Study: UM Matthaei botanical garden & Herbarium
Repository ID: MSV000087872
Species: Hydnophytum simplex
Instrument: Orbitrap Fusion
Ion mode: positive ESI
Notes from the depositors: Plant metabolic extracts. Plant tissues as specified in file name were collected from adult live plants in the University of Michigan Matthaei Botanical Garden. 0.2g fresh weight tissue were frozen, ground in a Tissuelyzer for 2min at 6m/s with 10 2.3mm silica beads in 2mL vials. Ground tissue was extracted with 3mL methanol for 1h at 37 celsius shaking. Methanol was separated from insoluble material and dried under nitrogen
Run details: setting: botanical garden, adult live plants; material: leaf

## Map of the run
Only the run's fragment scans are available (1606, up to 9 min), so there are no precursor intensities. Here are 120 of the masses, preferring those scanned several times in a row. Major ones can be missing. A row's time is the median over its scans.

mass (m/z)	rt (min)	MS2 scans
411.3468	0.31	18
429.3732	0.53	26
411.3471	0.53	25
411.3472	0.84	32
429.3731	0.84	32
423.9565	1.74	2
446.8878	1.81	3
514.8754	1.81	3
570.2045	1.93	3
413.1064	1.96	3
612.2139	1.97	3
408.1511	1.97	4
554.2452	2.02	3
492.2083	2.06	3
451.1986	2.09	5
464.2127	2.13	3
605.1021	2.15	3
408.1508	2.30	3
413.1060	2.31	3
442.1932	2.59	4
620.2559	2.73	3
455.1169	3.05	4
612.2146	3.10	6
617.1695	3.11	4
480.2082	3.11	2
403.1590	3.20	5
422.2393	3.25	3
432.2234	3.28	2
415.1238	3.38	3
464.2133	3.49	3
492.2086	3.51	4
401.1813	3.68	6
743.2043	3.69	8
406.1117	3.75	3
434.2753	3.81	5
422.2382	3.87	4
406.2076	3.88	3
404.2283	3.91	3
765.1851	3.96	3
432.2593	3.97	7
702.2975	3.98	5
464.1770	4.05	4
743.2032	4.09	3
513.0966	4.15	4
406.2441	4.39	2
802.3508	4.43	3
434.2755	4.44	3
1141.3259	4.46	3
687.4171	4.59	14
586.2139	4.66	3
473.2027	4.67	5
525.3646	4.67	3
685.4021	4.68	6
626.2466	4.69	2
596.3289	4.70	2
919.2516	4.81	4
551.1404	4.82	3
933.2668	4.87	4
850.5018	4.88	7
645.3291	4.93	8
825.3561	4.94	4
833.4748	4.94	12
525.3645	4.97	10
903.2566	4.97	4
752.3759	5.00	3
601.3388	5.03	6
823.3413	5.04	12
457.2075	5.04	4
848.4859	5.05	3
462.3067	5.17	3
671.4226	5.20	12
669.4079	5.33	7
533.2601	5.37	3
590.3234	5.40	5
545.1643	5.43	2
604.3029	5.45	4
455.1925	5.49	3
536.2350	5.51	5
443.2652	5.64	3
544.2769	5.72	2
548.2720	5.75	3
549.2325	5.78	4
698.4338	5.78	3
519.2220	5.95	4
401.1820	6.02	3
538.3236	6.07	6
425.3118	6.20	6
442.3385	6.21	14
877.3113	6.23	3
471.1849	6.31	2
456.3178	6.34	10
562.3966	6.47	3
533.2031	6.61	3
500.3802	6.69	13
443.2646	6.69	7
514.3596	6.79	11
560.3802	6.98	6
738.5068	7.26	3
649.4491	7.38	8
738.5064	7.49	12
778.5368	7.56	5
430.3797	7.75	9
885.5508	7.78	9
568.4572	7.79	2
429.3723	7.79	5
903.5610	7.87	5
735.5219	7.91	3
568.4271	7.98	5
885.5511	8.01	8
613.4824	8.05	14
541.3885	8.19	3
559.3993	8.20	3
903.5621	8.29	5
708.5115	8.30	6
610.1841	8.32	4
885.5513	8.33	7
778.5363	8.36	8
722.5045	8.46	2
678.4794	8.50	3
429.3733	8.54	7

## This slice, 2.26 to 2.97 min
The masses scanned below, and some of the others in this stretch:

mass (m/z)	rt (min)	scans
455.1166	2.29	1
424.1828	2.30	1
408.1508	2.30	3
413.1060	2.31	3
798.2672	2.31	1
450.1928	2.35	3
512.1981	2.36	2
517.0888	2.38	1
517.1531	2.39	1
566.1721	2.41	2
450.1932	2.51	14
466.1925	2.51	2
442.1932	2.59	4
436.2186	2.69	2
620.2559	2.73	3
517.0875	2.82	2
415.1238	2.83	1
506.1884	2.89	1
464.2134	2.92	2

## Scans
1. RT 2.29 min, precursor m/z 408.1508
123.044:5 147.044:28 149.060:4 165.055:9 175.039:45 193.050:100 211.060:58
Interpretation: Level 3: related to the [M+NH4]+ ion of Theviridoside, COC(=O)C1=COC(OC2OC(CO)C(O)C(O)C2O)C2C(CO)=CCC12O, with -CH2 (-14.0157 Da). That gives C16H22O11 ([M+NH4]+). Most simply one CH2 fewer (demethylated form or lower homolog), position undetermined. Treat the relationship as a lead only.
Peak formulas, by exact mass:
- 211.060 C10H11O5+
- 193.050 C10H9O4+
- 175.039 C10H7O3+
- 165.055 C9H9O3+
- 147.044 C9H7O2+

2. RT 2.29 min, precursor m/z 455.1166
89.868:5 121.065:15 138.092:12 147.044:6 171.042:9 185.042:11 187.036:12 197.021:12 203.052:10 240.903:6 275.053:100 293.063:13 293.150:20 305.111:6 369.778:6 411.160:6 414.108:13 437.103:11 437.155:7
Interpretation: Formula C18H24O12, ion [M+Na]+. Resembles Asperulosidic acid (C1=C(COC(C)=O)C2C(OC3OC(CO)C(O)C(O)C3O)OC=C(C(=O)O)C2C1O) but not peak for peak; possibly an isomer.
Peak formulas, by exact mass:
- 293.063 C12H14NaO7+
- 275.053 C12H12NaO6+
- 203.052 C6H12NaO6+
- 197.021 C10H6NaO3+
- 187.036 C9H8NaO3+
- 185.042 C6H10NaO5+
- 147.044 C9H7O2+

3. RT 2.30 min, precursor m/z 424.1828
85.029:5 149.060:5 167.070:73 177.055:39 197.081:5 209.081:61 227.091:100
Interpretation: Ion C17H30NO11+, likely [M+NH4]+ of C17H26O11; structure open. Confidence 0.99.
Peak formulas, by exact mass:
- 227.091 C11H15O5+
- 209.081 C11H13O4+
- 197.081 C10H13O4+
- 177.055 C10H9O3+
- 167.070 C9H11O3+
- 149.060 C9H9O2+
- 85.029 C4H5O2+
Chance of each structure for C17H26O11 [M+NH4]+:
- COc1cc(C(O)C(O)CO)cc(OC)c1OC1OC(CO)C(O)C(O)C1O, p=15%
- COc1cc(C(O)C(CO)OC2OC(CO)C(O)C(O)C2O)cc(OC)c1O, p=13%
- COc1cc(C(OC2OC(CO)C(O)C(O)C2O)C(O)CO)cc(OC)c1O, p=12%
- COc1cc(C(O)C(O)COC2OC(CO)C(O)C(O)C2O)cc(OC)c1O, p=3%
- not listed, p=57%

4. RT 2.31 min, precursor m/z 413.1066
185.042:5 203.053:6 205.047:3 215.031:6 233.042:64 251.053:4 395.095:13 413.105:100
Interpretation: Comes out with scan 1, and together they fit one molecule, C16H22O11, as [M+NH4]+ there and [M+Na]+ here. That would make the ion C16H22NaO11+.
Peak formulas, by exact mass:
- 413.105 precursor
- 395.095 C16H20NaO10+ (H2O lost)
- 251.053 C10H12NaO6+
- 233.042 C10H10NaO5+
- 215.031 C10H8NaO4+
- 205.047 C9H10NaO4+
- 203.053 C6H12NaO6+
- 185.042 C6H10NaO5+

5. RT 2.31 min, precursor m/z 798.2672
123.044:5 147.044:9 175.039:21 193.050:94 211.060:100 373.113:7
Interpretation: Comes out with scan 1, and the two masses fit one molecule, C16H22O11, as [M+NH4]+ there and [2M+NH4]+ here. Tentatively Secologanoside 7-methyl ester, C=CC1C(OC2OC(CO)C(O)C(O)C2O)OC=C(C(=O)O)C1CC(=O)O or a related isomer (C16H22O11, [2M+NH4]+). This ion alone may not settle the call. Confidence 0.51.
Peak formulas, by exact mass:
- 373.113 C16H21O10+
- 211.060 C10H11O5+
- 193.050 C10H9O4+
- 175.039 C10H7O3+
- 147.044 C9H7O2+
- 123.044 C7H7O2+

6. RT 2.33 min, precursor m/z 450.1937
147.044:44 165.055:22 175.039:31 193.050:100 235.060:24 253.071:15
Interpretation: Formula candidates: C26H28NO6+, score 0.21. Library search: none.

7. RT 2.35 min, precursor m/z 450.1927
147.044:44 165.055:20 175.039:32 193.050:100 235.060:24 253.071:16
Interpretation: Formula candidates: C26H28NO6+, score 0.83; C18H32N3O8S+, score 0.15. The first would be C26H27NO6 as [M+H]+. Assuming C26H28NO6+: fragments: 253.071 C12H13O6+, 235.060 C12H11O5+, 193.050 C10H9O4+, 175.039 C10H7O3+, 165.055 C9H9O3+, 147.044 C9H7O2+. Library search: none.

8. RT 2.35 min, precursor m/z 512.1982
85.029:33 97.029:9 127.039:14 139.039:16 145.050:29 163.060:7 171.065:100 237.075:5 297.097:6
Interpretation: Ion C20H34NO14+, likely [M+NH4]+ of C20H30O14; structure open. Confidence 0.98.
Peak formulas, by exact mass:
- 237.075 C12H13O5+
- 171.065 C8H11O4+
- 163.060 C6H11O5+
- 145.050 C6H9O4+
- 139.039 C7H7O3+
- 127.039 C6H7O3+
- 97.029 C5H5O2+
- 85.029 C4H5O2+

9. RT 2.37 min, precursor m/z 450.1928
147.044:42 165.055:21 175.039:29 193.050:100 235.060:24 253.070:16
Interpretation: Formula candidates: C26H28NO6+, score 0.78; C18H32N3O8S+, score 0.11. The first would be C26H27NO6 as [M+H]+. Assuming C26H28NO6+: fragment formulas: 253.070 C12H13O6+, 235.060 C12H11O5+, 193.050 C10H9O4+, 175.039 C10H7O3+, 165.055 C9H9O3+, 147.044 C9H7O2+. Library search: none.

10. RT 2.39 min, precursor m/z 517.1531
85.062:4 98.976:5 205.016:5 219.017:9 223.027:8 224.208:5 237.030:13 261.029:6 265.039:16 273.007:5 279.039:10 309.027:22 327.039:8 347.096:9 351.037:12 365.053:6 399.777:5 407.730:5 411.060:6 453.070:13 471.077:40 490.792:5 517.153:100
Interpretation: Appears at about the same time as scan 8, and together they fit one molecule, C20H30O14, as [M+NH4]+ there and [M+Na]+ here. The ion is then C20H30NaO14+.

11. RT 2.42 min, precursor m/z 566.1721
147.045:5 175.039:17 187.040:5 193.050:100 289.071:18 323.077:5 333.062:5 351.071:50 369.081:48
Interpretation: Ion C22H32NO16+, likely [M+NH4]+ of C22H28O16; structure open. Confidence 0.98.
Peak formulas, by exact mass:
- 369.081 C16H17O10+
- 323.077 C15H15O8+
- 289.071 C15H13O6+
- 193.050 C10H9O4+
- 187.040 C11H7O3+
- 175.039 C10H7O3+
- 147.045 C9H7O2+

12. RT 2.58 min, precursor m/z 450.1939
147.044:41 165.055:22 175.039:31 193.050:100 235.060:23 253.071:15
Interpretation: Formula candidates: C26H28NO6+, score 0.15. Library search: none.

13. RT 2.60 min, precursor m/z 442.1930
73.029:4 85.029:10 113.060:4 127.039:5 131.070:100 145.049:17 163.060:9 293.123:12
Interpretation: Ion C17H32NO12+, likely [M+NH4]+ of C17H28O12; structure open. Confidence 0.99.
Peak formulas, by exact mass:
- 293.123 C12H21O8+
- 163.060 C6H11O5+
- 145.049 C6H9O4+
- 131.070 C6H11O3+
- 127.039 C6H7O3+
- 113.060 C6H9O2+
- 85.029 C4H5O2+
- 73.029 C3H5O2+

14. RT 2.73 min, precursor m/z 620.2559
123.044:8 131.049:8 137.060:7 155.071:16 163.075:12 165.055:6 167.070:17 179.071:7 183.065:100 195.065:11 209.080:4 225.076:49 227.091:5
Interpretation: Ion C27H42NO15+, likely [M+NH4]+ of C27H38O15; structure open. Confidence 0.97.
Peak formulas, by exact mass:
- 227.091 C11H15O5+
- 225.076 C11H13O5+
- 209.080 C11H13O4+
- 195.065 C10H11O4+
- 183.065 C9H11O4+
- 179.071 C10H11O3+
- 167.070 C9H11O3+
- 165.055 C9H9O3+
- 163.075 C10H11O2+
- 155.071 C8H11O3+
- 137.060 C8H9O2+
- 131.049 C9H7O+
- 123.044 C7H7O2+
Chance of each structure for C27H38O15 [M+NH4]+:
- COc1cc(C(O)C(CO)Oc2c(OC)cc(C(O)C(O)CO)cc2OC)ccc1OC1OC(CO)C(O)C(O)C1O (in silico), p=9%
- COc1cc(C(OC2OC(CO)C(O)C(O)C2O)C(CO)Oc2c(OC)cc(C(O)C(O)CO)cc2OC)ccc1O (in silico), p=5%
- not listed, p=86%

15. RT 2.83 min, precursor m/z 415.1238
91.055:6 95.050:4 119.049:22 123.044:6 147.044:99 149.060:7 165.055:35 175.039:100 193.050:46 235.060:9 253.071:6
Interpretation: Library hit: Asperulosidic acid; C18H24O12; [M+H-H2O]+; OC1C(CO)OC(OC2OC=C(C(=O)O)C3C(O)C=C(COC(C)=O)C23)C(O)C1O. Stereochemistry is not determined. Belongs to Prenol lipids.
Peak formulas, by exact mass:
- 253.071 C12H13O6+
- 235.060 C12H11O5+
- 193.050 C10H9O4+
- 175.039 C10H7O3+
- 165.055 C9H9O3+
- 149.060 C9H9O2+
- 147.044 C9H7O2+
- 123.044 C7H7O2+
- 119.049 C8H7O+
- 95.050 C6H7O+
- 91.055 C7H7+

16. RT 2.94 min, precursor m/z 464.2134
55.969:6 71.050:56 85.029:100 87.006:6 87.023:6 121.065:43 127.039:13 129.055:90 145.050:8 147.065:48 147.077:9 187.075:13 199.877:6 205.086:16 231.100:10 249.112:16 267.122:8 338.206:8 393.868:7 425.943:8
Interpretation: Ion C20H34NO11+, likely [M+NH4]+ of C20H30O11; structure open. Confidence 0.96. Class: Organooxygen compounds.
Peak formulas, by exact mass:
- 267.122 C14H19O5+
- 249.112 C14H17O4+
- 205.086 C12H13O3+
- 187.075 C12H11O2+
- 147.065 C6H11O4+
- 145.050 C6H9O4+
- 129.055 C6H9O3+
- 127.039 C6H7O3+
- 121.065 C8H9O+
- 85.029 C4H5O2+
- 71.050 C4H7O+
Chance of each structure for C20H30O11 [M+NH4]+:
- crosatoside B, CC1OC(OC2C(OCCc3ccc(O)cc3)OC(CO)C(O)C2O)C(O)C(O)C1O, p=8%
- CC1OC(OCC2OC(Oc3ccc(CCO)cc3)C(O)C(O)C2O)C(O)C(O)C1O, p=7%
- CC1OC(OCC2OC(OCCc3ccc(O)cc3)C(O)C(O)C2O)C(O)C(O)C1O, p=5%
- not listed, p=80%

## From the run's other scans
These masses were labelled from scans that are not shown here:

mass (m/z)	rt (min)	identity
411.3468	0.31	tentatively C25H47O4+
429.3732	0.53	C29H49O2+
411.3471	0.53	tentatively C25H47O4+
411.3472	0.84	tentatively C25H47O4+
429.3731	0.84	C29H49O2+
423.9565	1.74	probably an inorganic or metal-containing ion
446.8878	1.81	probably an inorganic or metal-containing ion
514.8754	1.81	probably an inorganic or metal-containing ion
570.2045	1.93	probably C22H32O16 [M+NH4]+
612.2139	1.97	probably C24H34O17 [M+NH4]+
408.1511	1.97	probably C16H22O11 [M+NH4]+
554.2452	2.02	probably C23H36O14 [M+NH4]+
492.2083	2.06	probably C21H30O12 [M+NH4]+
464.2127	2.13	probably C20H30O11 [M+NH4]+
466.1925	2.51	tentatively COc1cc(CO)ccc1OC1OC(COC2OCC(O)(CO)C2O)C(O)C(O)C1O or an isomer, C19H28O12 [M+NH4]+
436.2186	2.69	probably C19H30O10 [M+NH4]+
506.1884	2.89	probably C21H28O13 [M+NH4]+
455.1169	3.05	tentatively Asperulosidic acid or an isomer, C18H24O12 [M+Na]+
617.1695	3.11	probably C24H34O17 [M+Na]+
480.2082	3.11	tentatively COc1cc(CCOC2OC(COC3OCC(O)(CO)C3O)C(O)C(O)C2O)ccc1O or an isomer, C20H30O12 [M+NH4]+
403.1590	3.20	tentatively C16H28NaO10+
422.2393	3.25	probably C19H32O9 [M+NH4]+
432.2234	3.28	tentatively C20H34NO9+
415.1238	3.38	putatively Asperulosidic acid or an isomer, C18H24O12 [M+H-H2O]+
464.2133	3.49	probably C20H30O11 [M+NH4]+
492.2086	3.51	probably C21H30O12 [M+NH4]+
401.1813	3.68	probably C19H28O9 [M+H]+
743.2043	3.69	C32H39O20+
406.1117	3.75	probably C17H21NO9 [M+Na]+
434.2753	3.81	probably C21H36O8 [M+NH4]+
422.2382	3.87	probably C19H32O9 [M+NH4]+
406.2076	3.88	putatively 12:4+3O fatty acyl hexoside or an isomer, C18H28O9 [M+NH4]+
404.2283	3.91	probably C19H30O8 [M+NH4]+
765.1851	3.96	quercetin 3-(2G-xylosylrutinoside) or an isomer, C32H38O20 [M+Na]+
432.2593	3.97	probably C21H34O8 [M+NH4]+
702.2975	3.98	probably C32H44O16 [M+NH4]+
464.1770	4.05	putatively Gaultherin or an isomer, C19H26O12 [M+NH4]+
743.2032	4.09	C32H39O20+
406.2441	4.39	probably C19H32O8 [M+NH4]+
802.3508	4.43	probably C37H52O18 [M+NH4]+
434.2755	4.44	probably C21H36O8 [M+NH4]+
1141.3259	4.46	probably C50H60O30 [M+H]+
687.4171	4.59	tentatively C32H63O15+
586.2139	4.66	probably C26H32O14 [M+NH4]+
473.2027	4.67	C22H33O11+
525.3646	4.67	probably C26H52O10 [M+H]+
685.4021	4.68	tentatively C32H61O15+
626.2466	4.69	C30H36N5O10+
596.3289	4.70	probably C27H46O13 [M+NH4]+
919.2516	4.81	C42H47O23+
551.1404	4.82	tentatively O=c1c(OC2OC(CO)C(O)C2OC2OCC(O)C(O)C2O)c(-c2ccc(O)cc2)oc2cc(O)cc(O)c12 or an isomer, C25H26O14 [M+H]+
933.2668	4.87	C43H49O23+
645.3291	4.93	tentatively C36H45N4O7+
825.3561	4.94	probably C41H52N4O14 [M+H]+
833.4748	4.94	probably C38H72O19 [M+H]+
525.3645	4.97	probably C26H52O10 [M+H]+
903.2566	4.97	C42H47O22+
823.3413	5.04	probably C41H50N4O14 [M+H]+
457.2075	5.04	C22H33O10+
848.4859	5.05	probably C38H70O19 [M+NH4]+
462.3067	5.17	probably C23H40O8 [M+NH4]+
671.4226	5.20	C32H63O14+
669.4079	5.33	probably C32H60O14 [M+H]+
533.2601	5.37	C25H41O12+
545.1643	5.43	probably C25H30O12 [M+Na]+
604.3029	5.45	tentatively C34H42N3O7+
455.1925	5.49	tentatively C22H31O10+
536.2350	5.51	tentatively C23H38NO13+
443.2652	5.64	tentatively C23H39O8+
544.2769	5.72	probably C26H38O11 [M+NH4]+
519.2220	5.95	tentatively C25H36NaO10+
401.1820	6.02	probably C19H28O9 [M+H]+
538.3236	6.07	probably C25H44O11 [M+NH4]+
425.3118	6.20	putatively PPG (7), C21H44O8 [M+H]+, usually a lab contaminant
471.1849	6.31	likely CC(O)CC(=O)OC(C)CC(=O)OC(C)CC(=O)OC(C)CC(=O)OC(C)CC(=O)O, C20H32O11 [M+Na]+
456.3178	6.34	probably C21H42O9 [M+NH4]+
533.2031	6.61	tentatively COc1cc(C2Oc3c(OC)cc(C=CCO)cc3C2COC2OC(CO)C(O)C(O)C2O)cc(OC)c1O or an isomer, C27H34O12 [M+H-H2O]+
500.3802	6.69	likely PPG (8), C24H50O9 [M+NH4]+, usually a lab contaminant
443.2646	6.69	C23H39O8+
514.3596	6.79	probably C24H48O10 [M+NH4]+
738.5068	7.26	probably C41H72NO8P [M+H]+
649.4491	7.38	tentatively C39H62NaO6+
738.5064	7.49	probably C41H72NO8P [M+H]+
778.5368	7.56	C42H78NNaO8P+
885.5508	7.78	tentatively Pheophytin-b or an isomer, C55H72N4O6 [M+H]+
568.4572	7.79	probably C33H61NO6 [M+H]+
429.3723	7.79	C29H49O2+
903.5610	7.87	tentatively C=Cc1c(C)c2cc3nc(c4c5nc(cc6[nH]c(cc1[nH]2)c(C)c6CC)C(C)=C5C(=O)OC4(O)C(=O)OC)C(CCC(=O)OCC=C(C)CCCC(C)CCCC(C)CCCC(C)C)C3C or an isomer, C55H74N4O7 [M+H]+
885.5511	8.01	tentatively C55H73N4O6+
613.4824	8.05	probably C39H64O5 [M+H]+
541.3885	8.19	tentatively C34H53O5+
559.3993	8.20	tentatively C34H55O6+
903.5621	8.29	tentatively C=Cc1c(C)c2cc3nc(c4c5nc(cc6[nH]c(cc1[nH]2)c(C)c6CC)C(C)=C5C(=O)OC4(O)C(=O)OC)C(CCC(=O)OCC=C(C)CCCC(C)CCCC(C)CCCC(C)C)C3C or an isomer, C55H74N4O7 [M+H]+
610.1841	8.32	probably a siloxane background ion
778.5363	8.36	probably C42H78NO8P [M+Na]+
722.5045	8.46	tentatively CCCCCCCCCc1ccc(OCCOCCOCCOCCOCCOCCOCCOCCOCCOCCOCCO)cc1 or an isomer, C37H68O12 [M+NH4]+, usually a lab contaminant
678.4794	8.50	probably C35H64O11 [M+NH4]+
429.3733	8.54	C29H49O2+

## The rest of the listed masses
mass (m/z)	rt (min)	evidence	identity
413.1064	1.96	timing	probably [M+Na]+ of the molecule that gives 408.1511 (C16H22O11)
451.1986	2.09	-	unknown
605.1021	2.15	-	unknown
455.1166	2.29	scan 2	tentatively Asperulosidic acid or an isomer, C18H24O12 [M+Na]+
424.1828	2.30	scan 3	probably C17H26O11 [M+NH4]+
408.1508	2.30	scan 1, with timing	probably [M+NH4]+ of the molecule that gives 798.2672 (tentatively Secologanoside 7-methyl ester or an isomer)
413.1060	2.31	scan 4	probably C16H22O11 [M+Na]+
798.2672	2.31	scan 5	tentatively Secologanoside 7-methyl ester or an isomer, C16H22O11 [2M+NH4]+
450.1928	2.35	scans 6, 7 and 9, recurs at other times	unknown (perhaps background, or a peak's tail)
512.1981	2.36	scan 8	probably C20H30O14 [M+NH4]+
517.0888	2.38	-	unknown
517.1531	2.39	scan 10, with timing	probably [M+Na]+ of the molecule that gives 512.1981 (C20H30O14)
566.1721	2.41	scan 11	probably C22H28O16 [M+NH4]+
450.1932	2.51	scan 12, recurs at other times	unknown (perhaps background, or a peak's tail)
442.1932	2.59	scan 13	probably C17H28O12 [M+NH4]+
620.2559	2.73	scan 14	probably C27H38O15 [M+NH4]+
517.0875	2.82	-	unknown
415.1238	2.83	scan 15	putatively Asperulosidic acid or an isomer, C18H24O12 [M+H-H2O]+
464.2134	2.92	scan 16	probably C20H30O11 [M+NH4]+
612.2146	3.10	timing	probably [M+NH4]+ of the molecule that gives 617.1695 (C24H34O17)
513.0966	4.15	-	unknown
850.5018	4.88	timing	probably [M+NH4]+ of the molecule that gives 833.4748 (C38H72O19)
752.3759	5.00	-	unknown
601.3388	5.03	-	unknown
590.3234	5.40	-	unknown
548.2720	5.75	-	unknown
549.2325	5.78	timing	probably [M+Na]+ of the molecule that gives 544.2769 (C26H38O11)
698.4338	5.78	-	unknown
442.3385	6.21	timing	probably [M+NH4]+ of the molecule that gives 425.3118 (putatively PPG (7)), usually a lab contaminant
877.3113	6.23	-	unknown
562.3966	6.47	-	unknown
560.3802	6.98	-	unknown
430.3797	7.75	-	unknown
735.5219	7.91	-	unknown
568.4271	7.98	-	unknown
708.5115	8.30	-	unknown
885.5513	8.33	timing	probably [M+H-H2O]+ of the molecule that gives 903.5621 (C55H74N4O7)

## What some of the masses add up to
- At 1.97 min, 2 masses probably come from one molecule, C16H22O11: 408.1511 [M+NH4]+ and 413.1064 [M+Na]+.
- At 2.31 min, 2 masses probably come from one molecule, tentatively Secologanoside 7-methyl ester or an isomer (C16H22O11): 798.2672 [2M+NH4]+ and 408.1508 [M+NH4]+.
- At 2.36 min, 2 masses probably come from one molecule, C20H30O14: 512.1981 [M+NH4]+ and 517.1531 [M+Na]+.
- At 3.11 min, 2 masses probably come from one molecule, C24H34O17: 617.1695 [M+Na]+ and 612.2146 [M+NH4]+.
- At 4.94 min, 2 masses probably come from one molecule, C38H72O19: 833.4748 [M+H]+ and 850.5018 [M+NH4]+.
- At 5.72 min, 2 masses probably come from one molecule, C26H38O11: 544.2769 [M+NH4]+ and 549.2325 [M+Na]+.
- At 6.20 min, 2 masses probably come from one molecule, putatively PPG (7) (C21H44O8), usually a lab contaminant: 425.3118 [M+H]+ and 442.3385 [M+NH4]+.
- At 8.29 min, 2 masses probably come from one molecule, tentatively C=Cc1c(C)c2cc3nc(c4c5nc(cc6[nH]c(cc1[nH]2)c(C)c6CC)C(C)=C5C(=O)OC4(O)C(=O)OC)C(CCC(=O)OCC=C(C)CCCC(C)CCCC(C)CCCC(C)C)C3C or an isomer (C55H74N4O7): 903.5621 [M+H]+ and 885.5513 [M+H-H2O]+.